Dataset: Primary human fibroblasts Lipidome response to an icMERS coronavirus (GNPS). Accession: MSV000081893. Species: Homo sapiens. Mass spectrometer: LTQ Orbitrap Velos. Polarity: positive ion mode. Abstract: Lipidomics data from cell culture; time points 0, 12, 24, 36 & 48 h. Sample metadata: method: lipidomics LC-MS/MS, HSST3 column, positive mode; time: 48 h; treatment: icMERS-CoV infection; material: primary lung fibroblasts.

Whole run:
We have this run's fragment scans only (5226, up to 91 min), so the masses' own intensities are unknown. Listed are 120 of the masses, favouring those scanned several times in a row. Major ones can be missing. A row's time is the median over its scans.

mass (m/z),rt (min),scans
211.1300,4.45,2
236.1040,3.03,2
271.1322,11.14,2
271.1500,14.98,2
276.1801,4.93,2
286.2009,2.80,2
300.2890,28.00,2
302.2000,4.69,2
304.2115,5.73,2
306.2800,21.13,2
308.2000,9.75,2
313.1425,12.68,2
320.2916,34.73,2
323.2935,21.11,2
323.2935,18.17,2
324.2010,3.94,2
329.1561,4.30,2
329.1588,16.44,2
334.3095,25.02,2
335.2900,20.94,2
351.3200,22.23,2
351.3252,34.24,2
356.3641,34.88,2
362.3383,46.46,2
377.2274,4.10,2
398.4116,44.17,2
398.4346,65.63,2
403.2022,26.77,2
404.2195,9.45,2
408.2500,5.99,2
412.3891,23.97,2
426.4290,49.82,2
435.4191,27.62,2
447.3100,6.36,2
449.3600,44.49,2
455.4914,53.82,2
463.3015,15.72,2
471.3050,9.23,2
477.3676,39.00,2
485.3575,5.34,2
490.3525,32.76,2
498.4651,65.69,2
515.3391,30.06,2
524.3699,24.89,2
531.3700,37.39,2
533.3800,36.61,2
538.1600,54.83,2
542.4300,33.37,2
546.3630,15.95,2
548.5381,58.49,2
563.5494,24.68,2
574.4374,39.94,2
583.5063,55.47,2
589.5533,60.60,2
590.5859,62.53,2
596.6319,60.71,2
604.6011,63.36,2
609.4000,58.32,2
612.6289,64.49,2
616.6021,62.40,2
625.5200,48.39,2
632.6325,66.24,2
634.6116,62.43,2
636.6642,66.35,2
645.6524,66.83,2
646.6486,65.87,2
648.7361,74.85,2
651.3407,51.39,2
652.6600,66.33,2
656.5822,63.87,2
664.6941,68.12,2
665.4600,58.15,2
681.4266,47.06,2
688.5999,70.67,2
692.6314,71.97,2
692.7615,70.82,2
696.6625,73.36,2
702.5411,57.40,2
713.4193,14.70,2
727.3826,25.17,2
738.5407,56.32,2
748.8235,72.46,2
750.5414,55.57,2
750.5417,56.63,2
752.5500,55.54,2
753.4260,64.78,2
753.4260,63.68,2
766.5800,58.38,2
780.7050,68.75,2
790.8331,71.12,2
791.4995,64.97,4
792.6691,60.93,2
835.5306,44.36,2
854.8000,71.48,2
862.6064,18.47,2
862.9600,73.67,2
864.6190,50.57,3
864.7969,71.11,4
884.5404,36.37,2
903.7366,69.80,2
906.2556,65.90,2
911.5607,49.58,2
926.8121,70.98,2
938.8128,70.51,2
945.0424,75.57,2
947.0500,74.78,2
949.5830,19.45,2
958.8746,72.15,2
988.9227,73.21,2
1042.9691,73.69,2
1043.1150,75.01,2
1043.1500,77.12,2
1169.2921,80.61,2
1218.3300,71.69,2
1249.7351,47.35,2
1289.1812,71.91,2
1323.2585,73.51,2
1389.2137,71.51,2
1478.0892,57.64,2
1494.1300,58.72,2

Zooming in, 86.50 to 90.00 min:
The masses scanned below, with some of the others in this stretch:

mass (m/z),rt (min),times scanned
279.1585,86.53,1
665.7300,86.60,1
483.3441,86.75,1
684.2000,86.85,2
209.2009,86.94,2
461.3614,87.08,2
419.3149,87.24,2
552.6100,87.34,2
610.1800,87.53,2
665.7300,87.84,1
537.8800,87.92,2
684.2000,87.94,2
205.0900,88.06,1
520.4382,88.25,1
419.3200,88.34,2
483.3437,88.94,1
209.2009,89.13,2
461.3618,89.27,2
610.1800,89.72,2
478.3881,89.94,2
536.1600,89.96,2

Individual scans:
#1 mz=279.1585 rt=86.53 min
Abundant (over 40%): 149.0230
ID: [M+H]+ of C16H22O4; a weak lead is Dibutyl phthalate, CCCCOC(=O)c1ccccc1C(=O)OCCCC or something close to it. Likely class: Benzene and substituted derivatives.
Assigned peaks:
149.0230: C8H5O3+ (C8H18O lost)

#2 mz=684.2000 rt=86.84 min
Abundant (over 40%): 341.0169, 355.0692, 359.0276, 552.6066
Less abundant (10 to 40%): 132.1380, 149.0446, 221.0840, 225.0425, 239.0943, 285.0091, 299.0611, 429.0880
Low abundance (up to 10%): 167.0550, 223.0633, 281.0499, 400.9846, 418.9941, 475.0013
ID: Reads as siloxane background ion.

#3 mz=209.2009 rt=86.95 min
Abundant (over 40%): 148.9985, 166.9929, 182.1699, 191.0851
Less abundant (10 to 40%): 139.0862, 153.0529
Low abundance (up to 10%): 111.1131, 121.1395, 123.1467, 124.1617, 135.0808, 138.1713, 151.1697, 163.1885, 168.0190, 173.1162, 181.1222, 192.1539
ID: The ion is C13H25N2+. This scan alone may not settle the call. Much of the strong signal is not assigned to this ion.

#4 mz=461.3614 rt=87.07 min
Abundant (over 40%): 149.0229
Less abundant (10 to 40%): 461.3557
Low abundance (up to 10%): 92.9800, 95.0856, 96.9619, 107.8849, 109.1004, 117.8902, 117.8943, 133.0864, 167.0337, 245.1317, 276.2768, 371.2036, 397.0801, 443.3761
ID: C29H49O4+; most likely C29H48O4 as [M+H]+. No structure assigned.
Possible structures for C29H48O4 [M+H]+ (probability):
1-O-decyl 2-O-undecyl benzene-1,2-dicarboxylate, CCCCCCCCCCCOC(=O)c1ccccc1C(=O)OCCCCCCCCCC: 0.25
CCCCCCCCCCCCCCOC(=O)c1ccccc1C(=O)OC(C(C)C)C(C)C: 0.04
2-O-heptan-2-yl 1-O-tetradecyl benzene-1,2-dicarboxylate, CCCCCCCCCCCCCCOC(=O)c1ccccc1C(=O)OC(C)CCCCC: 0.03
1-O-decyl 2-O-(9-methyldecyl) benzene-1,2-dicarboxylate, CCCCCCCCCCOC(=O)c1ccccc1C(=O)OCCCCCCCCC(C)C: 0.03
not listed: 0.65
Assigned peaks:
167.0337: C8H7O4+
149.0229: C8H5O3+
109.1004: C8H13+
95.0856: C7H11+

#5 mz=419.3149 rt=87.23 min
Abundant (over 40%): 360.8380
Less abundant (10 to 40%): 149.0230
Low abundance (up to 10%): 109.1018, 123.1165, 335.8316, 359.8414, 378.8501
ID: C26H43O4+; most likely C26H42O4 as [M+H]+. No structure assigned. Much of the strong signal is not assigned to this ion.

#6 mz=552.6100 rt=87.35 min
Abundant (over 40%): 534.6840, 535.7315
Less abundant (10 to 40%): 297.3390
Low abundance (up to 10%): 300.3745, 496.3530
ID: Reads as inorganic or metal-containing ion.

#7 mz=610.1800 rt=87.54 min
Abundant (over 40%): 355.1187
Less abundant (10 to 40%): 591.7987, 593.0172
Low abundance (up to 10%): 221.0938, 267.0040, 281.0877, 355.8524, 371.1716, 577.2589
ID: Reads as siloxane background ion. This scan alone may not settle the call.

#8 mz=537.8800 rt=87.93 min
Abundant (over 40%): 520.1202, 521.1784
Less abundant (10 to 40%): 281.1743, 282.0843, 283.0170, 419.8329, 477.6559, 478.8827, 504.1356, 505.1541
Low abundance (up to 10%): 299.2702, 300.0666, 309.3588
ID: Reads as inorganic or metal-containing ion. This scan alone may not settle the call.

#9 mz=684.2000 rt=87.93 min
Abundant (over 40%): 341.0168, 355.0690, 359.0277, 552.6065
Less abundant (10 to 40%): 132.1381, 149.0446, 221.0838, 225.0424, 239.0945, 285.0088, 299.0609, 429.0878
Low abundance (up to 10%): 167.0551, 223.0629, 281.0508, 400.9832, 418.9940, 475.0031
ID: Reads as siloxane background ion.

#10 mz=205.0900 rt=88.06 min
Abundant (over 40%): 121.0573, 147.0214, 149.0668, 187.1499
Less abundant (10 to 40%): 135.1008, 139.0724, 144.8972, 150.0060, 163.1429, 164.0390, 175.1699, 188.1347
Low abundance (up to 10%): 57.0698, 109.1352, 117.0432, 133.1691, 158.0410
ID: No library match. No formula scored well. Small ions: 135.1008 C6H15O3+, 57.0698 C4H9+.

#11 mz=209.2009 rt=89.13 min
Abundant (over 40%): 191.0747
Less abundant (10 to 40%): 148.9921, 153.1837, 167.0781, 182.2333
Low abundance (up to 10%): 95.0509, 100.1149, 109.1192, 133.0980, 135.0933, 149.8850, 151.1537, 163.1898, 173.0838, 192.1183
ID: The ion is C13H25N2+. This scan alone may not settle the call. Much of the strong signal is not assigned to this ion.

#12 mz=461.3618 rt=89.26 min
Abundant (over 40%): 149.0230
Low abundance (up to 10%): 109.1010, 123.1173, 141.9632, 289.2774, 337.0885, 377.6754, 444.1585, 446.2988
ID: C29H49O4+; most likely C29H48O4 as [M+H]+. No structure assigned.
Possible structures for C29H48O4 [M+H]+ (probability):
1-O-decyl 2-O-undecyl benzene-1,2-dicarboxylate, CCCCCCCCCCCOC(=O)c1ccccc1C(=O)OCCCCCCCCCC: 0.19
2-henicosoxycarbonylbenzoic acid, CCCCCCCCCCCCCCCCCCCCCOC(=O)c1ccccc1C(=O)O: 0.07
1-O-decyl 2-O-(9-methyldecyl) benzene-1,2-dicarboxylate, CCCCCCCCCCOC(=O)c1ccccc1C(=O)OCCCCCCCCC(C)C: 0.03
not listed: 0.71
Assigned peaks:
149.0230: C8H5O3+
123.1173: C9H15+
109.1010: C8H13+

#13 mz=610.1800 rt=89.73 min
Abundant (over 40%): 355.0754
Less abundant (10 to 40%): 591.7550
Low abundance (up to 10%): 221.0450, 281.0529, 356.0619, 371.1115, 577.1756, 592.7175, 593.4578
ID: Reads as siloxane background ion. This scan alone may not settle the call.

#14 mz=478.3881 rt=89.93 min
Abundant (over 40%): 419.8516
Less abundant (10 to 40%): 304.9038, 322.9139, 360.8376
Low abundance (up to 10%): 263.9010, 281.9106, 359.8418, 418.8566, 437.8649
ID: Ion formula probably C29H52NO4+. This scan alone may not settle the call. Much of the strong signal is not assigned to this ion.

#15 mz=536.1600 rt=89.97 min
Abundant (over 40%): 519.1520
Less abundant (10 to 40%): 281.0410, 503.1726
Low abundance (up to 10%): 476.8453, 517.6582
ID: Reads as siloxane background ion. This scan alone may not settle the call.

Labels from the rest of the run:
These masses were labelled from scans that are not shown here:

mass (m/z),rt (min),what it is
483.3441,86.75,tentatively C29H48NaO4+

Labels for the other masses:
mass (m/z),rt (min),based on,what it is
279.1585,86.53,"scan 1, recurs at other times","tentatively Dibutyl phthalate or an isomer, C16H22O4 [M+H]+, usually a lab contaminant (perhaps background, or a peak's tail)"
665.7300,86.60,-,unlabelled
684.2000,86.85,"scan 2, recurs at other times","probably a siloxane background ion (perhaps background, or a peak's tail)"
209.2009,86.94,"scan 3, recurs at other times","probably C13H25N2+ (the spectrum may be mixed) (perhaps background, or a peak's tail)"
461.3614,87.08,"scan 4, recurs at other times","probably C29H48O4 [M+H]+ (perhaps background, or a peak's tail)"
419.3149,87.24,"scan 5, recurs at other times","probably C26H42O4 [M+H]+ (the spectrum may be mixed) (perhaps background, or a peak's tail)"
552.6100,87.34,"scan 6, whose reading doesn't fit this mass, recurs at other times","unlabelled (perhaps background, or a peak's tail)"
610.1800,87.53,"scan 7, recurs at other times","probably a siloxane background ion (perhaps background, or a peak's tail)"
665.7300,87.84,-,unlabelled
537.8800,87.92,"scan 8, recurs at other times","probably an inorganic or metal-containing ion (perhaps background, or a peak's tail)"
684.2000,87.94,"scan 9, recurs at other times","probably a siloxane background ion (perhaps background, or a peak's tail)"
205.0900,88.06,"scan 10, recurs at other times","unlabelled (perhaps background, or a peak's tail)"
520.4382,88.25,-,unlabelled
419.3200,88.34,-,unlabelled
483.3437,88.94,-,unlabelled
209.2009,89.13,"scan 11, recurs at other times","probably C13H25N2+ (the spectrum may be mixed) (perhaps background, or a peak's tail)"
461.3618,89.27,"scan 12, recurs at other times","probably C29H48O4 [M+H]+ (perhaps background, or a peak's tail)"
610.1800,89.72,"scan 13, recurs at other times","probably a siloxane background ion (perhaps background, or a peak's tail)"
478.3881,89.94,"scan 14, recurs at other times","tentatively C29H52NO4+ (the spectrum may be mixed) (perhaps background, or a peak's tail)"
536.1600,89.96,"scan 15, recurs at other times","probably a siloxane background ion (perhaps background, or a peak's tail)"